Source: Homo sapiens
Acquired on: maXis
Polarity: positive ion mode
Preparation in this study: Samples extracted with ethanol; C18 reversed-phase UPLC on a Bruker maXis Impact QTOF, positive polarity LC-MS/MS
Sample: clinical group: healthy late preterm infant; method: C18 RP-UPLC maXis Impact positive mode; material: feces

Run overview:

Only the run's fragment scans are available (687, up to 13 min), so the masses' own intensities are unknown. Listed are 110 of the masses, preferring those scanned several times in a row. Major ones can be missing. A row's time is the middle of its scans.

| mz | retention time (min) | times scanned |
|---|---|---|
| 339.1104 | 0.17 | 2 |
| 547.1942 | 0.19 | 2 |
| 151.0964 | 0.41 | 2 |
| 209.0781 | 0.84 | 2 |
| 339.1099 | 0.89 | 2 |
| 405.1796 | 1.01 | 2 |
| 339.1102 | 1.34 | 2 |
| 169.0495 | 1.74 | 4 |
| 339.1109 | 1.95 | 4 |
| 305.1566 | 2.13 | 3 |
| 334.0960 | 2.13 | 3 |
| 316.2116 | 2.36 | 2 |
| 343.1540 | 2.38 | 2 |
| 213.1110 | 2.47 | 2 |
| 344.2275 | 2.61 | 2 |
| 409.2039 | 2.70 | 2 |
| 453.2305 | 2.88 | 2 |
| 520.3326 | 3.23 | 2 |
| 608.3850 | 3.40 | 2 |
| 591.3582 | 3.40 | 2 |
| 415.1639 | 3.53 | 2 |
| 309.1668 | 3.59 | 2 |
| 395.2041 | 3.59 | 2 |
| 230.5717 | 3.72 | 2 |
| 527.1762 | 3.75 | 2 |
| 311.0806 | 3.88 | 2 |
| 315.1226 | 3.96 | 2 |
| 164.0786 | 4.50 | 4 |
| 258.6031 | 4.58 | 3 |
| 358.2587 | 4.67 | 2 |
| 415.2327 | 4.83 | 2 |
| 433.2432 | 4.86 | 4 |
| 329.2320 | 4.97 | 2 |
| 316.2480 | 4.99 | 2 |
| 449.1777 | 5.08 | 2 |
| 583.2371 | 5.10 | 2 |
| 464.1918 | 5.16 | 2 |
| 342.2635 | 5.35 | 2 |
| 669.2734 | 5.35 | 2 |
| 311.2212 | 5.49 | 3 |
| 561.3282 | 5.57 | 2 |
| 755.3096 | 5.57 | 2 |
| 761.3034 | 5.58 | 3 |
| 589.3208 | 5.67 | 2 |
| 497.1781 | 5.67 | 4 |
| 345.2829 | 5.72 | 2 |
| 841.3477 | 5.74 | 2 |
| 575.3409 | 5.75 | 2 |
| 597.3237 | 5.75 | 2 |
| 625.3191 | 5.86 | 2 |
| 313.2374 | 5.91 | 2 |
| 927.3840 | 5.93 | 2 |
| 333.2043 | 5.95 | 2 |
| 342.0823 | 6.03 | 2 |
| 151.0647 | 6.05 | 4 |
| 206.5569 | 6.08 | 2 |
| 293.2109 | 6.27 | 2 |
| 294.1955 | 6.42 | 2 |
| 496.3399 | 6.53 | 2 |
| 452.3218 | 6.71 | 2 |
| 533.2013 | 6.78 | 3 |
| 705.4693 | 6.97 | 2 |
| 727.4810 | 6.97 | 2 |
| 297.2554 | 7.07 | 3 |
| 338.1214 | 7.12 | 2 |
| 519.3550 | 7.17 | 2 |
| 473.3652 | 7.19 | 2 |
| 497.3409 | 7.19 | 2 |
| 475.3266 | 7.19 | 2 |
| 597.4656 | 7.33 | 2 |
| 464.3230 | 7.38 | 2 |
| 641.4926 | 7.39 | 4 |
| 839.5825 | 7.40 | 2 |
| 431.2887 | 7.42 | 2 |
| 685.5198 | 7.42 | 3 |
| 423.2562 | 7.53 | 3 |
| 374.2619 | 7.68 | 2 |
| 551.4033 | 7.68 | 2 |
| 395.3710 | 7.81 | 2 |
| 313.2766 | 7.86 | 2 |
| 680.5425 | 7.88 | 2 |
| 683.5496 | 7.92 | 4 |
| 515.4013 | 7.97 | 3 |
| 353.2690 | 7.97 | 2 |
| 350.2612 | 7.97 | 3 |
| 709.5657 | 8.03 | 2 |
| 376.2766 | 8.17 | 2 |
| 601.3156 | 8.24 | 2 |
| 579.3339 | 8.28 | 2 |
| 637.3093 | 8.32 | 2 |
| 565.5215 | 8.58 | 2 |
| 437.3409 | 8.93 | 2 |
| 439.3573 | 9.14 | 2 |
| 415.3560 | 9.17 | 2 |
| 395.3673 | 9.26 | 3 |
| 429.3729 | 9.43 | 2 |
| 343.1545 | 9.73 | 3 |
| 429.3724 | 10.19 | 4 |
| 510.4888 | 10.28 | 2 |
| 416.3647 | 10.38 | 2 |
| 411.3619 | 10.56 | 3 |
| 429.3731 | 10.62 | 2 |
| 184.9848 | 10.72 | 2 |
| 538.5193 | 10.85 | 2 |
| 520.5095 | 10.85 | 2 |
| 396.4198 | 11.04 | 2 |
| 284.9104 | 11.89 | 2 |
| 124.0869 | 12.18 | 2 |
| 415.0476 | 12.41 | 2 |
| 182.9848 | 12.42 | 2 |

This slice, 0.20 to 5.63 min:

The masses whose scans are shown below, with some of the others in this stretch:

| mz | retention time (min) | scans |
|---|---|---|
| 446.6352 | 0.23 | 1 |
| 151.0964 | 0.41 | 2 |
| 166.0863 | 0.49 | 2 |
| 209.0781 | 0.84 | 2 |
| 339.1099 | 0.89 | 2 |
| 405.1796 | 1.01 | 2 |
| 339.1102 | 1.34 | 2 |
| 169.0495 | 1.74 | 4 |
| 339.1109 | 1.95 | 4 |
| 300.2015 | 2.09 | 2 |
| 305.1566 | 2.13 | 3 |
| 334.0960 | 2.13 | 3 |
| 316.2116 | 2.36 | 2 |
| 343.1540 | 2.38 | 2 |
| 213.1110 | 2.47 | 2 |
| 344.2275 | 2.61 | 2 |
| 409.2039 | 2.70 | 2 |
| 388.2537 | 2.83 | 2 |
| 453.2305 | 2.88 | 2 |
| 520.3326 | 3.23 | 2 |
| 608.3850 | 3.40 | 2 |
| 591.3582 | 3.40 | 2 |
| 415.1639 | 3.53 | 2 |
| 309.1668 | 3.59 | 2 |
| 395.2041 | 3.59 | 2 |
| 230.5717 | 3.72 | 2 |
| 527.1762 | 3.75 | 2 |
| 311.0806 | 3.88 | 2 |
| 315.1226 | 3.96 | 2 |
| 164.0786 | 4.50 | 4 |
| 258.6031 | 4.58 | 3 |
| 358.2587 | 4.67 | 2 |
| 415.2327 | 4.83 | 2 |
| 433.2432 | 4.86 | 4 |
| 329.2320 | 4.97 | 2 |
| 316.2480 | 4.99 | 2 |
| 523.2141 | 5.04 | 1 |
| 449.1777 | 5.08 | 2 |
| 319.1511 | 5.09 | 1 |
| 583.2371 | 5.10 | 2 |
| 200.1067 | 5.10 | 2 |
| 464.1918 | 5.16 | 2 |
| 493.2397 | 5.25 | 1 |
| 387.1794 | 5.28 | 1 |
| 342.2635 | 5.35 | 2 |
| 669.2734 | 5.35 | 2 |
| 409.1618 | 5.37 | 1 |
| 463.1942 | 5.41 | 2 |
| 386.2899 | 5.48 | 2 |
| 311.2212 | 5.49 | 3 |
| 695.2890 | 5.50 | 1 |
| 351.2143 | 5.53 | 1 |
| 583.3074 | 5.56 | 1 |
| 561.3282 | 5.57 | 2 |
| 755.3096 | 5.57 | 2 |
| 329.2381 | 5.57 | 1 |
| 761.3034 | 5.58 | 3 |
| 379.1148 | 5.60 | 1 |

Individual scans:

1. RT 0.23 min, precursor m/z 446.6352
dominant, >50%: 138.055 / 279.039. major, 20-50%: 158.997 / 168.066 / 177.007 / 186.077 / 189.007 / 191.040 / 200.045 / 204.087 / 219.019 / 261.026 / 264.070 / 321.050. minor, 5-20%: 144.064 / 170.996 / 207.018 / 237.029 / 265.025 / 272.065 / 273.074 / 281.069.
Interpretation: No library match. Formula: undetermined.

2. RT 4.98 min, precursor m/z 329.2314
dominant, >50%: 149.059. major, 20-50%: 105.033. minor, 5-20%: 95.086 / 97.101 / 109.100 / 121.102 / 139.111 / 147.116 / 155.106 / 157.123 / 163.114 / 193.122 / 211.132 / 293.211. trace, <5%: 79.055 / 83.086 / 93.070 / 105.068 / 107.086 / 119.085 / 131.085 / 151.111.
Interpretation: A weak lead: FA 18:2;O3, C18H32O5, [M+H]+. Confidence 0.58.
Peak formulas, by exact mass:
293.211 = C18H29O3+ (2 H2O lost)
211.132 = C12H19O3+
157.123 = C9H17O2+
155.106 = C9H15O2+
151.111 = C10H15O+
149.059 = C9H9O2+
147.116 = C11H15+
139.111 = C9H15O+
131.085 = C10H11+
121.102 = C9H13+
119.085 = C9H11+
109.100 = C8H13+
107.086 = C8H11+
105.033 = C7H5O+
97.101 = C7H13+
95.086 = C7H11+
93.070 = C7H9+

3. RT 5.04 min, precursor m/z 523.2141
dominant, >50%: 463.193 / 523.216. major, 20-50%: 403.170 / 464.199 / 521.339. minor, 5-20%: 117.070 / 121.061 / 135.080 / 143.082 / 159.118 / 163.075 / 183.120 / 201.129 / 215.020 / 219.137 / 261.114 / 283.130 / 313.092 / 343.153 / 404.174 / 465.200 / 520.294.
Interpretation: C24H36NaO11+; most likely C24H36O11 as [M+Na]+. No structure assigned. Confidence 0.88.
Peak formulas, by exact mass:
523.216 = C24H36NaO11+ precursor
463.193 = C22H32NaO9+ (C2H4O2 lost)
343.153 = C18H24NaO5+
313.092 = C14H17O8+
283.130 = C16H20NaO3+
261.114 = C15H17O4+
215.020 = C8H7O7+
163.075 = C10H11O2+
159.118 = C12H15+
135.080 = C9H11O+
121.061 = C6H10NaO+
117.070 = C9H9+

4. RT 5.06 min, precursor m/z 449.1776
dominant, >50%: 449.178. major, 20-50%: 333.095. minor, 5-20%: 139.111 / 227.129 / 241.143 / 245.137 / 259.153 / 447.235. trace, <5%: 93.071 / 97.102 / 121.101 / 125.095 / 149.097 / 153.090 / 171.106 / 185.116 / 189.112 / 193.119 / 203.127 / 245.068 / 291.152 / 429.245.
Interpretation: Best ion formula, uncertain: C21H30NaO9+. This scan alone may not settle the call. Confidence 0.87.
Peak formulas, by exact mass:
449.178 = C21H30NaO9+ precursor
333.095 = C15H18NaO7+
241.143 = C13H21O4+
227.129 = C12H19O4+
203.127 = C10H19O4+
189.112 = C9H17O4+
185.116 = C10H17O3+
153.090 = C9H13O2+
149.097 = C10H13O+
139.111 = C9H15O+
125.095 = C8H13O+
121.101 = C9H13+
97.102 = C7H13+

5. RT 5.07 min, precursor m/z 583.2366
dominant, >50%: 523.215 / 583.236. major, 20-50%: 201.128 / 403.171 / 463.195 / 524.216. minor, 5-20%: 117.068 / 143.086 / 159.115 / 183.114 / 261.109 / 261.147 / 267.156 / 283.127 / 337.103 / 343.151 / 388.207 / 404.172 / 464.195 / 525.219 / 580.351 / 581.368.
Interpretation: Best ion formula, uncertain: C26H40NaO13+. Confidence 0.58.
Peak formulas, by exact mass:
583.236 = C26H40NaO13+ precursor
523.215 = C24H36NaO11+ (C2H4O2 lost)
403.171 = C20H28NaO7+
343.151 = C18H24NaO5+
267.156 = C13H24NaO4+
261.109 = C13H18NaO4+
201.128 = C14H17O+
143.086 = C11H11+

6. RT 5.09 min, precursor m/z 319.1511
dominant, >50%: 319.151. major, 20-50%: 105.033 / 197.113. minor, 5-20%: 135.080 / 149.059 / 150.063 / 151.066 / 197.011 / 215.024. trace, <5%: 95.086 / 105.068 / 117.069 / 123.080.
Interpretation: C16H24NaO5+; most likely C16H24O5 as [M+Na]+. No structure assigned. Confidence 0.94.
Chance of each structure for C16H24O5 [M+Na]+:
2-[2-(2-propoxyethoxy)ethoxy]ethyl benzoate, CCCOCCOCCOCCOC(=O)c1ccccc1 (in silico): 0.13
2-[2-(2-hydroxypropoxy)propoxy]propyl benzoate, CC(O)COC(C)COC(C)COC(=O)c1ccccc1: 0.08
CC(CO)OCC(C)OCC(C)OC(=O)c1ccccc1: 0.06
2-[2-(2-propan-2-yloxyethoxy)ethoxy]ethyl benzoate, CC(C)OCCOCCOCCOC(=O)c1ccccc1: 0.05
something else: 0.68
Peak formulas, by exact mass:
319.151 = C16H24NaO5+ precursor
149.059 = C9H9O2+
135.080 = C9H11O+
123.080 = C8H11O+
117.069 = C9H9+
105.033 = C7H5O+
95.086 = C7H11+

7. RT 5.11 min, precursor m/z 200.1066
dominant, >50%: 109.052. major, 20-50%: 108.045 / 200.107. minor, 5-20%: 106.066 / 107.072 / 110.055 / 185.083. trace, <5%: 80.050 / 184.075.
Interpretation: [M+H]+ of C13H13NO; a weak lead is 3-(4-methylanilino)phenol, Cc1ccc(Nc2cccc(O)c2)cc1 or something close to it. Confidence 0.50.
Peak formulas, by exact mass:
200.107 = C13H14NO+ precursor
184.075 = C12H10NO+ (CH4 lost)
109.052 = C6H7NO+•
108.045 = C6H6NO+ (C7H8 lost)
107.072 = C7H9N+•
106.066 = C7H8N+ (C6H6O lost)

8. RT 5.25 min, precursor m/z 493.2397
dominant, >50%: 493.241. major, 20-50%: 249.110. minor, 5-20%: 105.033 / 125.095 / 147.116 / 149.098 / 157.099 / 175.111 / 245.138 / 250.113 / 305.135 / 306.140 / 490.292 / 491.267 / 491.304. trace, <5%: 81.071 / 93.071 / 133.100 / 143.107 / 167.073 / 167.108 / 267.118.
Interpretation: C24H38NaO9+; most likely C24H38O9 as [M+Na]+. No structure assigned. This scan alone may not settle the call. Confidence 0.79.
Peak formulas, by exact mass:
493.241 = C24H38NaO9+ precursor
305.135 = C15H22NaO5+
267.118 = C21H15+
249.110 = C12H18NaO4+
245.138 = C12H21O5+
175.111 = C12H15O+
147.116 = C11H15+
143.107 = C8H15O2+
125.095 = C8H13O+
105.033 = C7H5O+
93.071 = C7H9+

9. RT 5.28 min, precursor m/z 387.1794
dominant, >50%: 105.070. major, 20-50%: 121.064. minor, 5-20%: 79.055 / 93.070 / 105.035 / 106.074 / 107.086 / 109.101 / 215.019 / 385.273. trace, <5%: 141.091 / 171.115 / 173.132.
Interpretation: C22H27O6+; most likely C22H26O6 as [M+H]+. No structure assigned. Confidence 0.89.
Chance of each structure for C22H26O6 [M+H]+:
Cc1ccc(C2OC3COC(c4ccc(C)cc4)OC3C(C(O)CO)O2)cc1: 0.51
Cc1ccc(C2OCC(C3OC(c4ccc(C)cc4)OC3C(O)CO)O2)cc1: 0.05
Cc1ccc(C2OCC(C(O)C(O)C3COC(c4ccc(C)cc4)O3)O2)cc1: 0.04
something else: 0.40
Peak formulas, by exact mass:
173.132 = C13H17+
141.091 = C8H13O2+
121.064 = C8H9O+
109.101 = C8H13+
107.086 = C8H11+
105.070 = C8H9+
93.070 = C7H9+

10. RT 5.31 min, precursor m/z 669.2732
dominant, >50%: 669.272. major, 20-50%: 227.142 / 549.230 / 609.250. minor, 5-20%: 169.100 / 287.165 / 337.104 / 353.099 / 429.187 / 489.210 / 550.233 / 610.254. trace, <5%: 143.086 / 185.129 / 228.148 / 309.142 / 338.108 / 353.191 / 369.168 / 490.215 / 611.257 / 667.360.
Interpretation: Best ion formula, uncertain: C30H46NaO15+. Confidence 0.69.
Peak formulas, by exact mass:
669.272 = C30H46NaO15+ precursor
609.250 = C28H42NaO13+ (C2H4O2 lost)
489.210 = C24H34NaO9+
429.187 = C22H30NaO7+
369.168 = C20H26NaO5+
287.165 = C18H23O3+
169.100 = C13H13+
143.086 = C11H11+

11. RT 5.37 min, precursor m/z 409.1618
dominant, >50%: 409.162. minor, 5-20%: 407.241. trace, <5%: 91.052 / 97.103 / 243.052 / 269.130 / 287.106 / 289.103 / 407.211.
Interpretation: Best ion formula, uncertain: C22H26NaO6+. This scan alone may not settle the call.

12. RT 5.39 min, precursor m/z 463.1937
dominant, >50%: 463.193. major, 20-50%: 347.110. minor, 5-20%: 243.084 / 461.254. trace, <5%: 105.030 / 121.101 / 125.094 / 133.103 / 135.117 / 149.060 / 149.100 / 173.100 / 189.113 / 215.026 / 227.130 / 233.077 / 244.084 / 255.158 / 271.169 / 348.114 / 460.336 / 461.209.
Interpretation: Best ion formula, uncertain: C22H32NaO9+. This scan alone may not settle the call. Confidence 0.79.
Peak formulas, by exact mass:
463.193 = C22H32NaO9+ precursor
347.110 = C16H20NaO7+
271.169 = C18H23O2+
243.084 = C9H16NaO6+
189.113 = C9H17O4+
149.060 = C9H9O2+
135.117 = C10H15+
125.094 = C6H14NaO+
121.101 = C9H13+
105.030 = C5H6NaO+

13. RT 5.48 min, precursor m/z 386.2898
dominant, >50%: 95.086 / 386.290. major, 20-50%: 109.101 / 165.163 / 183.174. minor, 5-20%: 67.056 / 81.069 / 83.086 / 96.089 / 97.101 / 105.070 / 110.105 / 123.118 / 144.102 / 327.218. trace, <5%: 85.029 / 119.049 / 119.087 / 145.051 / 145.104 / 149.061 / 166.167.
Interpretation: C21H40NO5+; most likely C21H39NO5 as [M+H]+. No structure assigned. Confidence 0.84.
Peak formulas, by exact mass:
386.290 = C21H40NO5+ precursor
327.218 = C18H31O5+ (C3H9N lost)
183.174 = C12H23O+
165.163 = C12H21+
145.051 = C6H9O4+
144.102 = C7H14NO2+
119.049 = C8H7O+
109.101 = C8H13+
105.070 = C8H9+
97.101 = C7H13+
95.086 = C7H11+
85.029 = C4H5O2+
83.086 = C6H11+

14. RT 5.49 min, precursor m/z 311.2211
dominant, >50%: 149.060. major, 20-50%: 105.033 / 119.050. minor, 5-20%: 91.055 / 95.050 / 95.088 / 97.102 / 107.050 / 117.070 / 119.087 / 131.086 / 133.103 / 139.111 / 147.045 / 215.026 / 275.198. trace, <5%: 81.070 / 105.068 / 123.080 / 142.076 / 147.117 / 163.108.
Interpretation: C18H31O4+; most likely C18H30O4 as [M+H]+. No structure assigned. This scan alone may not settle the call. Confidence 0.71.
Chance of each structure for C18H30O4 [M+H]+:
Sterebin A, CC(=O)C=CC1C(C)(O)C(O)C(O)C2C(C)(C)CCCC21C: 0.24
something else: 0.76
Peak formulas, by exact mass:
149.060 = C9H9O2+
147.117 = C11H15+
147.045 = C9H7O2+
139.111 = C9H15O+
131.086 = C10H11+
123.080 = C8H11O+
119.050 = C8H7O+
117.070 = C9H9+
107.050 = C7H7O+
105.033 = C7H5O+
97.102 = C7H13+
95.050 = C6H7O+
91.055 = C7H7+
81.070 = C6H9+

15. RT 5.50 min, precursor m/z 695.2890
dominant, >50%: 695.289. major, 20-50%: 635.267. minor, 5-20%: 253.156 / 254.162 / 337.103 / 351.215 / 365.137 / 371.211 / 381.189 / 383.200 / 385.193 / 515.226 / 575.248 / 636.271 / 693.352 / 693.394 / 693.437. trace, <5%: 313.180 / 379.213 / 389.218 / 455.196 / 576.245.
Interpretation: C32H48NaO15+; most likely C32H48O15 as [M+Na]+. No structure assigned. Confidence 0.80.
Peak formulas, by exact mass:
695.289 = C32H48NaO15+ precursor
635.267 = C30H44NaO13+ (C2H4O2 lost)
576.245 = C26H40O14+•
515.226 = C26H36NaO9+
389.218 = C19H33O8+
379.213 = C21H31O6+
313.180 = C20H25O3+
253.156 = C16H22NaO+

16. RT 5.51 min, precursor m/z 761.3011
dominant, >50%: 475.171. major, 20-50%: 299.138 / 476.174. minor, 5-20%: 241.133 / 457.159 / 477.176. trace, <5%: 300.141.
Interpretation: C39H45N4O12+; most likely C39H44N4O12 as [M+H]+. No structure assigned. Confidence 0.89.
Chance of each structure for C39H44N4O12 [M+H]+:
Bilirubin glucuronide, C=CC1=C(C)C(=Cc2[nH]c(Cc3[nH]c(C=C4NC(=O)C(C)=C4C=C)c(C)c3CCC(=O)O)c(CCC(=O)OC3OC(C(=O)O)C(O)C(O)C3O)c2C)NC1=O: 0.22
mono(glucosyluronic acid)bilirubin, C=CC1=C(C)C(=Cc2[nH]c(Cc3[nH]c(C=C4NC(=O)C(C)=C4C=C)c(C)c3CCC(=O)OC3OC(C(=O)O)C(O)C(O)C3O)c(CCC(=O)O)c2C)NC1=O: 0.13
C=CC1=C(C)C(=Cc2[nH]c(Cc3[nH]c(C=C4NC(=O)C(C)=C4C=C)c(C)c3CCC(=O)O)c(CCC(=O)OC3C(O)OC(C(=O)O)C(O)C3O)c2C)NC1=O: 0.12
C=CC1=C(C)C(=Cc2[nH]c(Cc3[nH]c(C=C4NC(=O)C(C)=C4C=C)c(C)c3CCC(=O)OC3C(O)C(O)OC(C(=O)O)C3O)c(CCC(=O)O)c2C)NC1=O: 0.04
C=CC1=C(C)C(=Cc2[nH]c(Cc3[nH]c(C=C4NC(=O)C(C)=C4C=C)c(C)c3CCC(=O)O)c(CCC(=O)OC3C(O)C(O)OC(C(=O)O)C3O)c2C)NC1=O: 0.03
something else: 0.46
Peak formulas, by exact mass:
475.171 = C23H27N2O9+
457.159 = C23H25N2O8+
299.138 = C17H19N2O3+
241.133 = C15H17N2O+

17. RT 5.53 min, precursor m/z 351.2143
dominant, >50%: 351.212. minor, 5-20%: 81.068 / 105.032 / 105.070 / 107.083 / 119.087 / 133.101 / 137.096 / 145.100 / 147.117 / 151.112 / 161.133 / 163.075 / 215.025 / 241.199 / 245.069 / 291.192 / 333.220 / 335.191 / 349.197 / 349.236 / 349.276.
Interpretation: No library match. Formula: undetermined. Neutral losses: C2H4O2 to 291.192. Low-mass fragments fit 161.133 C12H17+, 147.117 C11H15+, 133.101 C10H13+, 105.070 C8H9+.

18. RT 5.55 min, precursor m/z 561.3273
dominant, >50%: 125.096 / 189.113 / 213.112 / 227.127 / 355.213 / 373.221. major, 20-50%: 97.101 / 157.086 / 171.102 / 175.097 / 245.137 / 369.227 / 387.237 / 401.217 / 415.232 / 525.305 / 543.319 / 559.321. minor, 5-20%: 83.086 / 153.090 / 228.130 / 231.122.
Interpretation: Best ion formula, uncertain: C28H49O11+.
Peak formulas, by exact mass:
543.319 = C28H47O10+ (H2O lost)
525.305 = C28H45O9+ (2 H2O lost)
415.232 = C21H35O8+
401.217 = C20H33O8+
387.237 = C20H35O7+
373.221 = C19H33O7+
369.227 = C20H33O6+
355.213 = C19H31O6+
245.137 = C12H21O5+
231.122 = C11H19O5+
227.127 = C12H19O4+
213.112 = C11H17O4+
189.113 = C9H17O4+
175.097 = C8H15O4+
171.102 = C9H15O3+
157.086 = C8H13O3+
153.090 = C9H13O2+
125.096 = C8H13O+
97.101 = C7H13+
83.086 = C6H11+

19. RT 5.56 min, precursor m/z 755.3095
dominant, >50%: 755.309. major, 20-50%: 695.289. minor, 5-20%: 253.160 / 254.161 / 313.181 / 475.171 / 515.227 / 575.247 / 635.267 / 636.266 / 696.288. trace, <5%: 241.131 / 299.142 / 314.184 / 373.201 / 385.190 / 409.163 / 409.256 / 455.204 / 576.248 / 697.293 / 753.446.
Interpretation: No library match. Formula: undetermined. Neutral losses: C2H4O2 to 695.289, C6H12O6 to 575.247.

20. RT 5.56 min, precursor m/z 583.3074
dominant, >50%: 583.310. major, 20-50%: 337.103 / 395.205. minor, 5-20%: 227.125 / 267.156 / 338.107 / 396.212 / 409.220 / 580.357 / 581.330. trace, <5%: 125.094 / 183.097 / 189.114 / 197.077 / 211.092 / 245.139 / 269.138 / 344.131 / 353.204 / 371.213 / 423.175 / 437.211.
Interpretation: Best ion formula, uncertain: C28H48NaO11+. This ion alone may not settle the call.

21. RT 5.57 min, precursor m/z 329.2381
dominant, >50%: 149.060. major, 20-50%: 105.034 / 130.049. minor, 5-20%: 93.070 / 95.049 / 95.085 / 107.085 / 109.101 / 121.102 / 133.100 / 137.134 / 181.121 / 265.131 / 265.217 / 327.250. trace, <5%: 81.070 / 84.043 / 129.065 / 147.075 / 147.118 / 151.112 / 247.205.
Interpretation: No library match. Formula: undetermined. Low-mass fragments fit 121.102 C9H13+, 109.101 C8H13+, 107.085 C8H11+, 95.085 C7H11+, 93.070 C7H9+.

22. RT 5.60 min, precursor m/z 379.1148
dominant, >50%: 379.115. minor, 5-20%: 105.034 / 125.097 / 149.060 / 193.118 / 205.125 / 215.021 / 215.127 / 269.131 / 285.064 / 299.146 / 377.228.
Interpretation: Best ion formula, uncertain: C20H20NaO6+. This scan alone may not settle the call.

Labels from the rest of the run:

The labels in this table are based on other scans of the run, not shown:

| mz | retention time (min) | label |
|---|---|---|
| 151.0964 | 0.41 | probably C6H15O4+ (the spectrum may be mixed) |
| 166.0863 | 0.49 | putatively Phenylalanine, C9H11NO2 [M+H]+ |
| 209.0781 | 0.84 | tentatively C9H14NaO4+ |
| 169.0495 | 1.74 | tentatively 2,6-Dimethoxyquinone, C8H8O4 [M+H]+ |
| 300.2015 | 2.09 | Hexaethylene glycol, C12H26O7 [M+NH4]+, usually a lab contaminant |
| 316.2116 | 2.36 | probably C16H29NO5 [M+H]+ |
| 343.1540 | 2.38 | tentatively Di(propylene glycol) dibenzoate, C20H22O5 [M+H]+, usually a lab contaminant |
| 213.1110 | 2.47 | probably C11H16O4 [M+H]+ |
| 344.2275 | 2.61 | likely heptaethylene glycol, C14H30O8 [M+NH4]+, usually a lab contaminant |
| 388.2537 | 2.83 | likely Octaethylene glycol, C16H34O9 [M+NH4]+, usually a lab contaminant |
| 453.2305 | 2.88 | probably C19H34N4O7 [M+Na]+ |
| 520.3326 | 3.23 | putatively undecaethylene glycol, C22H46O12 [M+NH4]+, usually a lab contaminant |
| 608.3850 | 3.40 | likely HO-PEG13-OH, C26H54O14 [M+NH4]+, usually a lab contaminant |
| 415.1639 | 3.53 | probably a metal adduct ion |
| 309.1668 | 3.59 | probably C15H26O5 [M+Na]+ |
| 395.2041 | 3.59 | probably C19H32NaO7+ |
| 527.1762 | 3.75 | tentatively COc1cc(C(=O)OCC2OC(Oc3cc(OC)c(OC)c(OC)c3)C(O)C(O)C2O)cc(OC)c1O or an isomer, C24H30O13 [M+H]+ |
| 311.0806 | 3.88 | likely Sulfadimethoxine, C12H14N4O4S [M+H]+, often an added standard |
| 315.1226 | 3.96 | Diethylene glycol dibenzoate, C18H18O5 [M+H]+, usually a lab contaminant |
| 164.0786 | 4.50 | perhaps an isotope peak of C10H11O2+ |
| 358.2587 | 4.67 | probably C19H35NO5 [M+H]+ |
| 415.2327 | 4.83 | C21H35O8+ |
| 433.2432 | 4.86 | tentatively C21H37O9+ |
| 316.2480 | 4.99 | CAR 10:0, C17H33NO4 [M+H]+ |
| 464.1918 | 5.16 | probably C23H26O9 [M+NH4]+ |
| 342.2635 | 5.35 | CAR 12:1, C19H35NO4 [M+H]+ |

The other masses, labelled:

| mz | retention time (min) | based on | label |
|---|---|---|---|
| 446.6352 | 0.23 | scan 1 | no label |
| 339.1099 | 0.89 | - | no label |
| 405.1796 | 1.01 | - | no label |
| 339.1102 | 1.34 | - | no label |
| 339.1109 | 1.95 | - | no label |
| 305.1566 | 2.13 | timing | probably [M+Na]+ of the molecule that gives 300.2015 (Hexaethylene glycol), usually a lab contaminant |
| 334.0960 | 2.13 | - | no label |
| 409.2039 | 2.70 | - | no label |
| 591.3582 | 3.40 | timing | probably [M+H]+ of the molecule that gives 608.3850 (likely HO-PEG13-OH), usually a lab contaminant |
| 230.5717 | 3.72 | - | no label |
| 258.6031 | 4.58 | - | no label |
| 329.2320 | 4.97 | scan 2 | tentatively FA 18:2;O3, C18H32O5 [M+H]+ |
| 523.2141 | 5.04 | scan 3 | probably C24H36O11 [M+Na]+ |
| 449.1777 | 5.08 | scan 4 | tentatively C21H30NaO9+ |
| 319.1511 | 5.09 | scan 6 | probably C16H24O5 [M+Na]+ |
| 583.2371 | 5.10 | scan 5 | tentatively C26H40NaO13+ |
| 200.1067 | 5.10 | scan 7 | tentatively 3-(4-methylanilino)phenol or an isomer, C13H13NO [M+H]+ |
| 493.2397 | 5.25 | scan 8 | probably C24H38O9 [M+Na]+ |
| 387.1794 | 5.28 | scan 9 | probably C22H26O6 [M+H]+ |
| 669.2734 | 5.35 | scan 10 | tentatively C30H46NaO15+ |
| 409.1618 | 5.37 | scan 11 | tentatively C22H26NaO6+ |
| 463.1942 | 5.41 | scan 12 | tentatively C22H32NaO9+ |
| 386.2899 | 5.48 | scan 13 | probably C21H39NO5 [M+H]+ |
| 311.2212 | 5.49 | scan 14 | probably C18H30O4 [M+H]+ |
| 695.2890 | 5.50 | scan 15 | probably C32H48O15 [M+Na]+ |
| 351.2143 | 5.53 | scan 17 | no label |
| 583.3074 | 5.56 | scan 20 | tentatively C28H48NaO11+ |
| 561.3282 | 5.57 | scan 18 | tentatively C28H49O11+ |
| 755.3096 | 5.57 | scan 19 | no label |
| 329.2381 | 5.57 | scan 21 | no label |
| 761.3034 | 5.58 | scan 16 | probably C39H44N4O12 [M+H]+ |
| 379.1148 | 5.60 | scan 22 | tentatively C20H20NaO6+ |

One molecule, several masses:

- At 2.09 min, 2 masses probably come from one molecule, Hexaethylene glycol (C12H26O7), usually a lab contaminant: 300.2015 [M+NH4]+ and 305.1566 [M+Na]+.
- At 3.40 min, 2 masses probably come from one molecule, likely HO-PEG13-OH (C26H54O14), usually a lab contaminant: 608.3850 [M+NH4]+ and 591.3582 [M+H]+.